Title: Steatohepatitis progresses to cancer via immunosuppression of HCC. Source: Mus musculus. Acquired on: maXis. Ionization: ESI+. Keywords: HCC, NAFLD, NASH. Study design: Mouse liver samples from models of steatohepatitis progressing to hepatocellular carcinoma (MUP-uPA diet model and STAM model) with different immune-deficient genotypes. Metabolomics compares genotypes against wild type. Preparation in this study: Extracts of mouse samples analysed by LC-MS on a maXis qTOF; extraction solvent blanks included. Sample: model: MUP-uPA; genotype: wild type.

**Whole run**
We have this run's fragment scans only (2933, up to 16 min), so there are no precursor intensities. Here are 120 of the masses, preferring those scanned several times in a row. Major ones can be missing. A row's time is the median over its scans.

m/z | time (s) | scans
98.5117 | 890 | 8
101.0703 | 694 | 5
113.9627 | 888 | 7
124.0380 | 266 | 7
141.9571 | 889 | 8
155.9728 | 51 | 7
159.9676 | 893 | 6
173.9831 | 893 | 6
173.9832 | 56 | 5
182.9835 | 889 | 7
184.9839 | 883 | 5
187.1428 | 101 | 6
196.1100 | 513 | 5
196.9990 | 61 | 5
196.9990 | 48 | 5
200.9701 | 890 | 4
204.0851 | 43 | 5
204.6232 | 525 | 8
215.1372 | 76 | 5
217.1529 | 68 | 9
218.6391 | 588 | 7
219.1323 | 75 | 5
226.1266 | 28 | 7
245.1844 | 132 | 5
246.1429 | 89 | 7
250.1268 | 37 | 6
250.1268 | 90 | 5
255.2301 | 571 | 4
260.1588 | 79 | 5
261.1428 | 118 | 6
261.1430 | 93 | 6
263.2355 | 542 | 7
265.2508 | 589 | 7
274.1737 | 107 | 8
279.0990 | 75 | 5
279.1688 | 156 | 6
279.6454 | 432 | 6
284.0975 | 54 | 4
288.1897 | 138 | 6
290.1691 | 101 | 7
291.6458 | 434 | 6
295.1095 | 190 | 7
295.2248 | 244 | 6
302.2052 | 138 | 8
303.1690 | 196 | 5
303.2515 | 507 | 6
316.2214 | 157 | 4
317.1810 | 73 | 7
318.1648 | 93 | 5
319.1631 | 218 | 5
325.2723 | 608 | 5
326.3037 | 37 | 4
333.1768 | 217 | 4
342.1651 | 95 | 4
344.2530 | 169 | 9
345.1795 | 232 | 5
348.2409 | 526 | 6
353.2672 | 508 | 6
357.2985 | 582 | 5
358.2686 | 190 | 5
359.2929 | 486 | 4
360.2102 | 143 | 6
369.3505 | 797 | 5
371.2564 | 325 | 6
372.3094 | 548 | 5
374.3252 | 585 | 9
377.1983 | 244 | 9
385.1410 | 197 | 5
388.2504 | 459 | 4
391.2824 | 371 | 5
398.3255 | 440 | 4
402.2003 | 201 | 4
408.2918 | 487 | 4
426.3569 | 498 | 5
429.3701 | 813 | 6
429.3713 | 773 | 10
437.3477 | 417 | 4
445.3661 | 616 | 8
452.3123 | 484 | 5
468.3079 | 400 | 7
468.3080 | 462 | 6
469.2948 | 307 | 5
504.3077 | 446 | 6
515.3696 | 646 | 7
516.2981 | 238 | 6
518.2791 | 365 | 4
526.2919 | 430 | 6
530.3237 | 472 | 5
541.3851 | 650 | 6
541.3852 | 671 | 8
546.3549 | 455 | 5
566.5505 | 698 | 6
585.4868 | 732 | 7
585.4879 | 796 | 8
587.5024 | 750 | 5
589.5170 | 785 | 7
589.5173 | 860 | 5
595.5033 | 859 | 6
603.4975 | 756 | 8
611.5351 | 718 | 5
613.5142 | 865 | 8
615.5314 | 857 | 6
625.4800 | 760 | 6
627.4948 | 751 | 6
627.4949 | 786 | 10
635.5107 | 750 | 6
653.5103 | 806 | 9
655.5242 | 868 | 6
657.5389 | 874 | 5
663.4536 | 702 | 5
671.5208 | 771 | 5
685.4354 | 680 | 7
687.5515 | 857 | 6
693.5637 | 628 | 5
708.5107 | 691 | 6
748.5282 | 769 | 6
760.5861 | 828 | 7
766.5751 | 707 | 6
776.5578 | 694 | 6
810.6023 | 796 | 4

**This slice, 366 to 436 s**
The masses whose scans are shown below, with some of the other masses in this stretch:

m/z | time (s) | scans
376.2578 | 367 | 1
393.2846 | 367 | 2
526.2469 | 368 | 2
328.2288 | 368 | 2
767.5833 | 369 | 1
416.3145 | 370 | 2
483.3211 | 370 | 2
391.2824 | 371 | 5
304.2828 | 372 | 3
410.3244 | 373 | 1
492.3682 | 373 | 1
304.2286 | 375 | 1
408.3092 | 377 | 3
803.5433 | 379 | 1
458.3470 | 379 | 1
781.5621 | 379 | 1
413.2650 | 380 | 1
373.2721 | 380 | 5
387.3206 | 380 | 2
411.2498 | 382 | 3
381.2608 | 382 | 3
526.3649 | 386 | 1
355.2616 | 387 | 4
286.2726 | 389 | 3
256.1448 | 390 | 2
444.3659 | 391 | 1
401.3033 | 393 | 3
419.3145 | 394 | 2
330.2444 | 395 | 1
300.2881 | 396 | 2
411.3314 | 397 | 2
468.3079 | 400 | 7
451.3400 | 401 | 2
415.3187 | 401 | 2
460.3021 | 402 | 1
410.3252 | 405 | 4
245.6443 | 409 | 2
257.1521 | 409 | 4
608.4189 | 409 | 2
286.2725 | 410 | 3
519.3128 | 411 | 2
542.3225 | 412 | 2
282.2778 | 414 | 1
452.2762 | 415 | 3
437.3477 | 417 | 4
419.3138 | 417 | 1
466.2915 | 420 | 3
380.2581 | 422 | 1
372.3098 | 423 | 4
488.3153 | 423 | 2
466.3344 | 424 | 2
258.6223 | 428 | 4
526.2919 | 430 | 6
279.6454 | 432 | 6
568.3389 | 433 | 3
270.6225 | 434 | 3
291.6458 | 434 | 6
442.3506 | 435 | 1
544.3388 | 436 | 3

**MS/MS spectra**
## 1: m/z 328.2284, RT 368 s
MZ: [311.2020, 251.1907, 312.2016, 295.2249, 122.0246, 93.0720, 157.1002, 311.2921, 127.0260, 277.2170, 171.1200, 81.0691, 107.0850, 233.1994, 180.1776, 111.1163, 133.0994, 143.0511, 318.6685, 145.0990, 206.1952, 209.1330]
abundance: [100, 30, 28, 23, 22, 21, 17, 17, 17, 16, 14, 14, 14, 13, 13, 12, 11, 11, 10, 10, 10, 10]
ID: Neutral losses: NH3 to 311.2020. Low-mass fragments fit 157.1002 C12H13+, 111.1163 C8H15+, 107.0850 C8H11+. Candidate ion formulas, none certain: C18H34NO2S+, score 0.11.

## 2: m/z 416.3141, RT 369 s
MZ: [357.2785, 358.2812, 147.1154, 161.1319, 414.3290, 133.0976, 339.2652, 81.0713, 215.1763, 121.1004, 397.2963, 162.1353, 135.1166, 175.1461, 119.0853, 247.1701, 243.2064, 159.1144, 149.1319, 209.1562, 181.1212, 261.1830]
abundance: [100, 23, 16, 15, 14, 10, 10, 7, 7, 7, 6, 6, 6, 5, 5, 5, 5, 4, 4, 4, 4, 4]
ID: Ion formula probably C26H42NO3+. A better scan would help confirm this. Estimated probability 0.81.
Peaks:
  357.2785 = C24H37O2+ loss of C2H5NO
  339.2652 = C24H35O+ loss of C2H7NO2
  215.1763 = C16H23+
  175.1461 = C13H19+
  161.1319 = C12H17+
  159.1144 = C12H15+
  149.1319 = C11H17+
  147.1154 = C11H15+
  135.1166 = C10H15+
  121.1004 = C9H13+
  119.0853 = C9H11+

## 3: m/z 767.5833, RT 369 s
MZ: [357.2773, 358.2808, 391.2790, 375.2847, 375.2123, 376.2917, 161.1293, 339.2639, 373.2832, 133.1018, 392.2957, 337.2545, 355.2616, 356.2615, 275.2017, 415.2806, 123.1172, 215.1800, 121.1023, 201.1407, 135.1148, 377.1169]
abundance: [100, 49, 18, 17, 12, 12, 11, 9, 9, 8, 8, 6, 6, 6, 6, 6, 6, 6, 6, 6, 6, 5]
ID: [M+H]+ of C48H78O7; a weak lead is CC(CCC(=O)OC1CCC2(C)C(C1)CC(O)C1C2CCC2(C)C(C(C)CCC(=O)O)CCC12)C1CCC2C3C(O)CC4CC(O)CCC4(C)C3CCC12C or something close to it. Estimated probability 0.52. Likely class: Steroids and steroid derivatives.
Peaks:
  415.2806 = C26H39O4+
  391.2790 = C24H39O4+
  375.2847 = C24H39O3+
  375.2123 = C22H31O5+
  373.2832 = C28H37+
  357.2773 = C24H37O2+
  355.2616 = C24H35O2+
  339.2639 = C24H35O+
  337.2545 = C17H37O6+
  215.1800 = C16H23+
  135.1148 = C10H15+
  133.1018 = C10H13+
  123.1172 = C9H15+

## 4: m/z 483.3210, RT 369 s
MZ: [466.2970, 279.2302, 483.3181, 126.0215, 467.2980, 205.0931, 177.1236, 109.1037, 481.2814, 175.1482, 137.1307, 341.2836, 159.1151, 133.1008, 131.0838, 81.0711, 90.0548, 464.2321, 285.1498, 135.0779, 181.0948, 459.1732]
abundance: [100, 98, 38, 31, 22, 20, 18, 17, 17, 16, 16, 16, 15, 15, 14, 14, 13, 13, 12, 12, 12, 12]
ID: Low-mass fragments fit 133.1008 C10H13+, 90.0548 C3H8NO2+. Candidate ion formulas, none certain: C24H48N2NaO4S+, score 0.11.

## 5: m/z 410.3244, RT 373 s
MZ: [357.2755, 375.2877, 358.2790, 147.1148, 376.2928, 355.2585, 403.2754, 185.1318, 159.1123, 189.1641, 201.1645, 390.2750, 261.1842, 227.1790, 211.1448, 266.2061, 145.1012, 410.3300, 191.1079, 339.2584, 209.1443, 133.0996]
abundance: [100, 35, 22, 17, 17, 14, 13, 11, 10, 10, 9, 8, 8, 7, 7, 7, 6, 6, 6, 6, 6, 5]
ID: The ion is C24H44NO4+. Estimated probability 0.95. Likely class: Steroids and steroid derivatives.
Peaks:
  375.2877 = C24H39O3+ loss of H2O + NH3
  357.2755 = C24H37O2+ loss of 2 H2O + NH3
  211.1448 = C16H19+
  189.1641 = C14H21+
  185.1318 = C14H17+
  147.1148 = C11H15+
  145.1012 = C11H13+
  133.0996 = C10H13+

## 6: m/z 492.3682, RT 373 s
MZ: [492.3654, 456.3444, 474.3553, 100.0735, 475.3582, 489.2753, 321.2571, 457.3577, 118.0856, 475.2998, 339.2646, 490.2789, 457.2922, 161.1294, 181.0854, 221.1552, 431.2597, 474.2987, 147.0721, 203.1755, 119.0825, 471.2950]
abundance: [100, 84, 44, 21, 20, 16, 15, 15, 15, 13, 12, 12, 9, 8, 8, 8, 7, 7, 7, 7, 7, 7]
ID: The ion is C29H50NO5+. Estimated probability 0.94.
Peaks:
  492.3654 = C29H50NO5+ precursor
  474.3553 = C29H48NO4+ loss of H2O
  456.3444 = C29H46NO3+ loss of 2 H2O
  181.0854 = C10H13O3+
  118.0856 = C5H12NO2+
  100.0735 = C5H10NO+
Structure candidates for C29H49NO5 [M+H]+, most likely first:
  CCC(NC(=O)CCC(C)C1CCC2C3C(O)CC4CC(O)CCC4(C)C3CCC12C)C(=O)OC 9%
  COC(=O)C(C)CNC(=O)CCC(C)C1CCC2C3C(O)CC4CC(O)CCC4(C)C3CCC12C 6%
  CC(CCC(=O)NCCCCC(=O)O)C1CCC2C3CCC4CC(O)CCC4(C)C3CC(O)C12C (in silico) 4%
  CCOC(=O)CCNC(=O)CCC(C)C1CCC2C3C(O)CC4CC(O)CCC4(C)C3CCC12C 4%
  not listed 77%

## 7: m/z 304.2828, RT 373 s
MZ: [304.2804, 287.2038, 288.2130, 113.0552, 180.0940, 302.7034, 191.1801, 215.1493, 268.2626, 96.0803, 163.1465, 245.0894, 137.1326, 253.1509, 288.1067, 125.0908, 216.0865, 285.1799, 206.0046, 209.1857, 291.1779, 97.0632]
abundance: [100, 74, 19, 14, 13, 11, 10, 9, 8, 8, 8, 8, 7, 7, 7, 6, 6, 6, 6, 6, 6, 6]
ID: Ion formula probably C17H38NO3+. A better scan would help confirm this.

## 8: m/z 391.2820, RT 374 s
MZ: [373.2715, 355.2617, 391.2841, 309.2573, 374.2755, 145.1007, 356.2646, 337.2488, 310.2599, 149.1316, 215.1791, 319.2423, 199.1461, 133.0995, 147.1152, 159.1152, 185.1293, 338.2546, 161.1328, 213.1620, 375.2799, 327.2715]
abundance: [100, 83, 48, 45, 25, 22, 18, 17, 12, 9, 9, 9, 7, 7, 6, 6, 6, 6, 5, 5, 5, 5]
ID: Level 3: C24H38O4 | [M+H]+ | 12-Ketolithocholic acid or isomer | CC(CCC(=O)O)C1CCC2C3CCC4CC(O)CCC4(C)C3CC(=O)C12C. Belongs to Steroids and steroid derivatives.
Peaks:
  391.2841 = C24H39O4+ precursor
  373.2715 = C24H37O3+ loss of H2O
  355.2617 = C24H35O2+ loss of 2 H2O
  337.2488 = C24H33O+ loss of 3 H2O
  319.2423 = C24H31+
  309.2573 = C23H33+
  215.1791 = C16H23+
  213.1620 = C16H21+
  199.1461 = C15H19+
  161.1328 = C12H17+
  149.1316 = C11H17+
  145.1007 = C11H13+

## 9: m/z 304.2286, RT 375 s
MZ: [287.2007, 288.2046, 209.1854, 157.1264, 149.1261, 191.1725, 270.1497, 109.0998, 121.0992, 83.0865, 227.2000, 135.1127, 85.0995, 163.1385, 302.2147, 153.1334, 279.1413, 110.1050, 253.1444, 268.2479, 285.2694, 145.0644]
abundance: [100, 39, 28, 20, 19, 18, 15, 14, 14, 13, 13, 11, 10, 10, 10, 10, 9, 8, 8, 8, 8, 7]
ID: Ion formula probably C19H30NO2+. A better scan would help confirm this. Estimated probability 0.77.
Peaks:
  287.2007 = C19H27O2+ loss of NH3
  227.2000 = C14H27O2+ loss of C5H3N
  145.0644 = C10H9O+
  121.0992 = C9H13+
  109.0998 = C8H13+
  85.0995 = C6H13+
  83.0865 = C6H11+

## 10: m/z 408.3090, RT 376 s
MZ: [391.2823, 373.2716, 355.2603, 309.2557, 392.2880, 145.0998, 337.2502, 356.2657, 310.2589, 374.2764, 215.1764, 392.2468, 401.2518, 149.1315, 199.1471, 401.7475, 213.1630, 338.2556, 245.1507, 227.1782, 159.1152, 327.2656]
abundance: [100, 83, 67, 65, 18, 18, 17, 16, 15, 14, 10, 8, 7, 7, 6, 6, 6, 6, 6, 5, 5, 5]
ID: Formula C24H38O4, ion [M+NH4]+. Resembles 12-Ketolithocholic acid (CC(CCC(=O)O)C1CCC2C3CCC4CC(O)CCC4(C)C3CC(=O)C12C) but not peak for peak; possibly an isomer.
Peaks:
  391.2823 = C24H39O4+ loss of NH3
  373.2716 = C24H37O3+ loss of H2O + NH3
  355.2603 = C24H35O2+ loss of 2 H2O + NH3
  337.2502 = C24H33O+
  309.2557 = C23H33+

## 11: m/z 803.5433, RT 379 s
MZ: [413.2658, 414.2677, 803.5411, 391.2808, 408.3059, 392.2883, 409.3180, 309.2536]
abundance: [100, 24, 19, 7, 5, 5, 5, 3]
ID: Elutes with scan 10, and the two masses fit one molecule, C24H38O4, as [M+NH4]+ there and [2M+Na]+ here. So this ion is probably C48H76NaO8+.

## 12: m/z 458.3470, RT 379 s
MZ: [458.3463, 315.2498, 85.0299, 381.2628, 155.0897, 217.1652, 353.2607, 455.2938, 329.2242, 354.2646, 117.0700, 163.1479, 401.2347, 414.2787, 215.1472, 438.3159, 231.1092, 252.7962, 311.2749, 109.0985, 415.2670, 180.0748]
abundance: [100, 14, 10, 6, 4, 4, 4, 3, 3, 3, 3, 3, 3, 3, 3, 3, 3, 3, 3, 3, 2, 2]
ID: Ion formula probably C25H48NO6+. A better scan would help confirm this.

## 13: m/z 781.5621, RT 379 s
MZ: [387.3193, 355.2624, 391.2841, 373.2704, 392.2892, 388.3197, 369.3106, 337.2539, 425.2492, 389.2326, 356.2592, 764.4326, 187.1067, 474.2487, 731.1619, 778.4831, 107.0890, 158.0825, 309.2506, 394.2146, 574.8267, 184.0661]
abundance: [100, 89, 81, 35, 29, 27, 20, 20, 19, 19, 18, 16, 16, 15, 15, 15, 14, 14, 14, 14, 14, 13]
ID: Comes out with scan 10, and together they fit one molecule, C24H38O4, as [M+NH4]+ there and [2M+H]+ here. That would make the ion C48H77O8+.
Peaks:
  425.2492 = C23H37O7+
  391.2841 = C24H39O4+
  389.2326 = C23H33O5+
  387.3193 = C26H43O2+
  373.2704 = C24H37O3+
  369.3106 = C26H41O+
  355.2624 = C24H35O2+
  337.2539 = C17H37O6+

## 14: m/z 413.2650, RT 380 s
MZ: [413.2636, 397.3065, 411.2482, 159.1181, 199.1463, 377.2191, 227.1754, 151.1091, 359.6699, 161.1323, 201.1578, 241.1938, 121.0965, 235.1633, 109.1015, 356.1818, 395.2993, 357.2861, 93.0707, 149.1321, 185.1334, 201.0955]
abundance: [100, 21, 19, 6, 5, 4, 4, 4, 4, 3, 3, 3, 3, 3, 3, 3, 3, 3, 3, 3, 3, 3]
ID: Comes out with scan 10, and together they fit one molecule, C24H38O4, as [M+NH4]+ there and [M+Na]+ here. The ion is then C24H38NaO4+.

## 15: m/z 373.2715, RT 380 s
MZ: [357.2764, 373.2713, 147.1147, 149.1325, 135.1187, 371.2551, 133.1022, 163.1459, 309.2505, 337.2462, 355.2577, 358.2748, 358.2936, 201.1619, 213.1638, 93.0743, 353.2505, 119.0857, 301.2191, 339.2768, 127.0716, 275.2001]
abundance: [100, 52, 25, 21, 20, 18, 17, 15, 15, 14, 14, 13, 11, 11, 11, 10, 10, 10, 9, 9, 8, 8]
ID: The ion is C24H37O3+.

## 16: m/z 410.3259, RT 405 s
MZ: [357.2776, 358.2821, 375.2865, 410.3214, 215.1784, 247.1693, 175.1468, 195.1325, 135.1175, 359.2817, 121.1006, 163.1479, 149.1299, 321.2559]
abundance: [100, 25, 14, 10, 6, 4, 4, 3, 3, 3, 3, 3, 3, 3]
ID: [M+NH4]+ of C24H40O4: ChenoDeoxyCholic acid, CC(CCC(=O)O)C1CCC2C3C(O)CC4CC(O)CCC4(C)C3CCC12C, or an isomer much like it. Estimated probability 0.92.
Peaks:
  410.3214 = C24H44NO4+ precursor
  375.2865 = C24H39O3+ loss of H2O + NH3
  357.2776 = C24H37O2+ loss of 2 H2O + NH3
  215.1784 = C16H23+

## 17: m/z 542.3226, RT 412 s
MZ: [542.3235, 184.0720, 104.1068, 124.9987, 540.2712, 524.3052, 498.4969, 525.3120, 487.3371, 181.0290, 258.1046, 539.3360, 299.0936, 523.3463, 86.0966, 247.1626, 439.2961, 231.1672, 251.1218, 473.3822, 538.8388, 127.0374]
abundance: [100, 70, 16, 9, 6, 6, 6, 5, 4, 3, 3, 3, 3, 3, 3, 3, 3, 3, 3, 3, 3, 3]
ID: lysophosphatidylcholine; LPC 20:5; C28H48NO7P; [M+H]+.
Peaks:
  542.3235 = C28H49NO7P+ precursor
  524.3052 = C28H47NO6P+ loss of H2O
  439.2961 = C25H44O4P+
  184.0720 = C5H15NO4P+
  124.9987 = C2H6O4P+
  104.1068 = C5H14NO+
  86.0966 = C5H12N+

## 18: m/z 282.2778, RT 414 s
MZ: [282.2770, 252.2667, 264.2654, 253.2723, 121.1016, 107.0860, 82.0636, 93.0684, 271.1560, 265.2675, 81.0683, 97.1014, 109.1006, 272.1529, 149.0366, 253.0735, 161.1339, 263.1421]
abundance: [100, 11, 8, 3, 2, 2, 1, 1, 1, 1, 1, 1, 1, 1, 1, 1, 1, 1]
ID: The ion is C18H36NO+. Estimated probability 1.00.
Peaks:
  282.2770 = C18H36NO+ precursor
  264.2654 = C18H34N+ loss of H2O
  252.2667 = C17H34N+ loss of CH2O
  121.1016 = C9H13+
  109.1006 = C8H13+
  107.0860 = C8H11+
  97.1014 = C7H13+
  93.0684 = C7H9+
  82.0636 = C5H8N+
  81.0683 = C6H9+

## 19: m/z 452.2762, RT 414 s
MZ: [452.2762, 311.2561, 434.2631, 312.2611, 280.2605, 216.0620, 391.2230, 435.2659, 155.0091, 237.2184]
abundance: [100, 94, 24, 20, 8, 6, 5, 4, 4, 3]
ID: Lipid: LPE 16:1 (C21H42NO7P, [M+H]+).
Peaks:
  452.2762 = C21H43NO7P+ precursor
  434.2631 = C21H41NO6P+ loss of H2O
  391.2230 = C19H36O6P+ loss of C2H7NO
  311.2561 = C19H35O3+
  280.2605 = C18H34NO+
  155.0091 = C3H8O5P+

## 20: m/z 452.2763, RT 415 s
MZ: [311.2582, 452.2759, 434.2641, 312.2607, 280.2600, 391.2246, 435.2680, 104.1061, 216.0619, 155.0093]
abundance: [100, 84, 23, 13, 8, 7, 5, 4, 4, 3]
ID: LPE 16:1, C21H42NO7P, [M+H]+; lysophosphatidylethanolamine by its class-specific fragments.
Peaks:
  452.2759 = C21H43NO7P+ precursor
  434.2641 = C21H41NO6P+ loss of H2O
  391.2246 = C19H36O6P+ loss of C2H7NO
  311.2582 = C19H35O3+
  280.2600 = C18H34NO+

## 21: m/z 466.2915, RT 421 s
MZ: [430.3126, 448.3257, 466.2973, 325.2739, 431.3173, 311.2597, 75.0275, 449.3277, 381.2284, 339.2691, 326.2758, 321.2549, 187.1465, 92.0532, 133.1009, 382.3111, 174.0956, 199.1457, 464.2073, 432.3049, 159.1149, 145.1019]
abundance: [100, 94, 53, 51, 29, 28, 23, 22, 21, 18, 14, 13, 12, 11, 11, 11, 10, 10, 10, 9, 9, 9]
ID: Lipid: LPE 17:1 (C22H44NO7P, [M+H]+).
Peaks:
  325.2739 = C20H37O3+
  321.2549 = C17H38O3P+
  199.1457 = C15H19+
  187.1465 = C14H19+
  159.1149 = C12H15+
  133.1009 = C10H13+

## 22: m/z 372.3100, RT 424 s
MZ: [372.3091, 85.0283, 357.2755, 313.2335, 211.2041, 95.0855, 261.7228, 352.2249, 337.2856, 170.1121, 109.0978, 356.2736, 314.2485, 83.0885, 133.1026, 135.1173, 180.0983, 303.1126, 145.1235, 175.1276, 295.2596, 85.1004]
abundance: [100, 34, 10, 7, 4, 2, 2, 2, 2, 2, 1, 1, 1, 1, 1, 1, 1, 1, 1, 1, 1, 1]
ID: The ion is C21H42NO4+. Estimated probability 0.98. Likely class: Fatty Acyls.
Peaks:
  372.3091 = C21H42NO4+ precursor
  356.2736 = C20H38NO4+ loss of CH4
  313.2335 = C18H33O4+ loss of C3H9N
  211.2041 = C14H27O+
  135.1173 = C10H15+
  95.0855 = C7H11+
  85.0283 = C4H5O2+

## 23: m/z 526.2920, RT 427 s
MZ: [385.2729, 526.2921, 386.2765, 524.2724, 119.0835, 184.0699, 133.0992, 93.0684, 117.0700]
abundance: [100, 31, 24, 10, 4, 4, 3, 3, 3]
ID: [M+H]+ of LPE 22:6, C27H44NO7P (rule-based lipid annotation).
Peaks:
  526.2921 = C27H45NO7P+ precursor
  385.2729 = C25H37O3+
  119.0835 = C9H11+

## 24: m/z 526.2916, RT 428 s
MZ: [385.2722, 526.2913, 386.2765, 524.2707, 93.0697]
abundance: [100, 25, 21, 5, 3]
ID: lysophosphatidylethanolamine; LPE 22:6; C27H44NO7P; [M+H]+.
Peaks:
  526.2913 = C27H45NO7P+ precursor
  385.2722 = C25H37O3+

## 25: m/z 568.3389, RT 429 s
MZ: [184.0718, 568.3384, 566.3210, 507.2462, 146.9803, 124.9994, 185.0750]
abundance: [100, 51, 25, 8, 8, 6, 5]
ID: The ion is C30H51NO7P+. Estimated probability 0.99.
Peaks:
  568.3384 = C30H51NO7P+ precursor
  184.0718 = C5H15NO4P+
  124.9994 = C2H6O4P+

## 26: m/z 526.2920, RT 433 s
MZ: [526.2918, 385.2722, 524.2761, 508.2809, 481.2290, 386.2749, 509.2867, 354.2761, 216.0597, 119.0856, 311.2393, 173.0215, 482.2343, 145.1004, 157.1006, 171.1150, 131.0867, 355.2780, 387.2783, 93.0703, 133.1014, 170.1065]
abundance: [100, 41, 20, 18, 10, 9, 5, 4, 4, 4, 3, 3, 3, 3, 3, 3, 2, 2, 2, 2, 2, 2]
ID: Lipid: LPE 22:6 (C27H44NO7P, [M+H]+).
Peaks:
  526.2918 = C27H45NO7P+ precursor
  508.2809 = C27H43NO6P+ loss of H2O
  481.2290 = C25H38O7P+ loss of C2H7N
  385.2722 = C25H37O3+
  216.0597 = C5H15NO6P+
  171.1150 = C13H15+
  157.1006 = C12H13+
  145.1004 = C11H13+
  133.1014 = C10H13+
  119.0856 = C9H11+
  93.0703 = C7H9+

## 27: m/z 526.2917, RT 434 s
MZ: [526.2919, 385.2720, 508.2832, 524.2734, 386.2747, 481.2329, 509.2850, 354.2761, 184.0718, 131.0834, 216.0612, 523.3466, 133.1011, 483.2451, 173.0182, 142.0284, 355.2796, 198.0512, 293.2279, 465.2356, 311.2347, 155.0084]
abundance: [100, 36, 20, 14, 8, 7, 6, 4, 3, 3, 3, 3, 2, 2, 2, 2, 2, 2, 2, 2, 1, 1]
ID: The ion is C27H45NO7P+. Estimated probability 1.00. Likely class: Glycerophospholipids.
Peaks:
  526.2919 = C27H45NO7P+ precursor
  508.2832 = C27H43NO6P+ loss of H2O
  483.2451 = C25H40O7P+ loss of C2H5N
  481.2329 = C25H38O7P+ loss of C2H7N
  465.2356 = C25H38O6P+ loss of C2H7NO
  385.2720 = C25H37O3+
  216.0612 = C5H15NO6P+
  198.0512 = C5H13NO5P+
  184.0718 = C5H15NO4P+
  173.0182 = C3H10O6P+
  155.0084 = C3H8O5P+
  133.1011 = C10H13+
  131.0834 = C10H11+

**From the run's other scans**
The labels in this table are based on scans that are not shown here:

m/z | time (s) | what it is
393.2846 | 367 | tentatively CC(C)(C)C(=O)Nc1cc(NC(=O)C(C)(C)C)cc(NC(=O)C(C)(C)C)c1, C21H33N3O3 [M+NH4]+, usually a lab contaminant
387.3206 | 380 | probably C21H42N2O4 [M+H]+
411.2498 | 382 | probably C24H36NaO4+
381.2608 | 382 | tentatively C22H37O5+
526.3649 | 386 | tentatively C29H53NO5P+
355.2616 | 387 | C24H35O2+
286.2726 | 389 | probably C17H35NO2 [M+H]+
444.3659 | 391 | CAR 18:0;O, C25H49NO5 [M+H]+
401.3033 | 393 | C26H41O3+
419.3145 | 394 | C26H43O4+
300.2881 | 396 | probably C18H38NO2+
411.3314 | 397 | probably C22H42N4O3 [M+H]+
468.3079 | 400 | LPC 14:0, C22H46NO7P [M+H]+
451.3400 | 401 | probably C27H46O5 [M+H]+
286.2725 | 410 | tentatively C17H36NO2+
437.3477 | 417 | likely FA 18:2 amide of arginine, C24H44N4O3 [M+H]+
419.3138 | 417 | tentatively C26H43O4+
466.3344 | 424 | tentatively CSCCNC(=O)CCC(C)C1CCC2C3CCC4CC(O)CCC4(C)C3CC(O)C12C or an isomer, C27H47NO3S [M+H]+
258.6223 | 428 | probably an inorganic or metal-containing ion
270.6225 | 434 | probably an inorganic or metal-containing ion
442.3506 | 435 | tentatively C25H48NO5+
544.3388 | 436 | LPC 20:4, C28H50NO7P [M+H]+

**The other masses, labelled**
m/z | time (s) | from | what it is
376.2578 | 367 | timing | probably [M+H]+ of the molecule that gives 393.2846 (C21H33N3O3), usually a lab contaminant
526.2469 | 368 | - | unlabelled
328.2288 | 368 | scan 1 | unlabelled
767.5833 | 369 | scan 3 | tentatively CC(CCC(=O)OC1CCC2(C)C(C1)CC(O)C1C2CCC2(C)C(C(C)CCC(=O)O)CCC12)C1CCC2C3C(O)CC4CC(O)CCC4(C)C3CCC12C or an isomer, C48H78O7 [M+H]+
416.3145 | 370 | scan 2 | tentatively C26H42NO3+
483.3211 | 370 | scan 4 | unlabelled
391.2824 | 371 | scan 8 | tentatively 12-Ketolithocholic acid or an isomer, C24H38O4 [M+H]+
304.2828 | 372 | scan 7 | tentatively C17H38NO3+
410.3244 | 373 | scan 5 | C24H44NO4+
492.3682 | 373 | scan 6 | C29H50NO5+
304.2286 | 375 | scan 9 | tentatively C19H30NO2+
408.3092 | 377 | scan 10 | tentatively 12-Ketolithocholic acid or an isomer, C24H38O4 [M+NH4]+
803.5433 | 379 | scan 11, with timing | probably [2M+Na]+ of the molecule that gives 408.3092 (tentatively 12-Ketolithocholic acid or an isomer)
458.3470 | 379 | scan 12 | tentatively C25H48NO6+
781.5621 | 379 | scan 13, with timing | probably [2M+H]+ of the molecule that gives 408.3092 (tentatively 12-Ketolithocholic acid or an isomer)
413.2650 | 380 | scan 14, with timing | probably [M+Na]+ of the molecule that gives 408.3092 (tentatively 12-Ketolithocholic acid or an isomer)
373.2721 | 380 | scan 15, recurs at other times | probably C24H37O3+ (perhaps background, or a peak's tail)
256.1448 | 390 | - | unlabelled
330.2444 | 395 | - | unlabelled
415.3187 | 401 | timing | probably [M+H-2H2O]+ of the molecule that gives 451.3400 (C27H46O5)
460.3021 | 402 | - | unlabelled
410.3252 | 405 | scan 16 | ChenoDeoxyCholic acid or an isomer, C24H40O4 [M+NH4]+
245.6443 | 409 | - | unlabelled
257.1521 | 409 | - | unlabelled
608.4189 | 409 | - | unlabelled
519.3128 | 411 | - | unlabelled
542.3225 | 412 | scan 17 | LPC 20:5, C28H48NO7P [M+H]+
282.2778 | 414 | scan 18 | C18H36NO+
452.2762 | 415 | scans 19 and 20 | LPE 16:1, C21H42NO7P [M+H]+
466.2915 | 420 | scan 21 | LPE 17:1, C22H44NO7P [M+H]+
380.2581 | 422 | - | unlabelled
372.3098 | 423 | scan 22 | C21H42NO4+
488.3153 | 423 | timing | probably [M+Na]+ of the molecule that gives 466.3344 (C27H47NO3S)
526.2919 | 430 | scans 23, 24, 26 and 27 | LPE 22:6, C27H44NO7P [M+H]+
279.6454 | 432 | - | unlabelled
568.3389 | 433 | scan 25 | C30H51NO7P+
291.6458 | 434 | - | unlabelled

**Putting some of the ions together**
- At 367 s, 2 masses probably come from one molecule, tentatively CC(C)(C)C(=O)Nc1cc(NC(=O)C(C)(C)C)cc(NC(=O)C(C)(C)C)c1 (C21H33N3O3), usually a lab contaminant: 393.2846 [M+NH4]+ and 376.2578 [M+H]+.
- At 377 s, 4 masses probably come from one molecule, tentatively 12-Ketolithocholic acid or an isomer (C24H38O4): 408.3092 [M+NH4]+, 413.2650 [M+Na]+, 781.5621 [2M+H]+ and 803.5433 [2M+Na]+.
- At 401 s, 2 masses probably come from one molecule, C27H46O5: 451.3400 [M+H]+ and 415.3187 [M+H-2H2O]+.
- At 424 s, 2 masses probably come from one molecule, tentatively CSCCNC(=O)CCC(C)C1CCC2C3CCC4CC(O)CCC4(C)C3CC(O)C12C or an isomer (C27H47NO3S): 466.3344 [M+H]+ and 488.3153 [M+Na]+.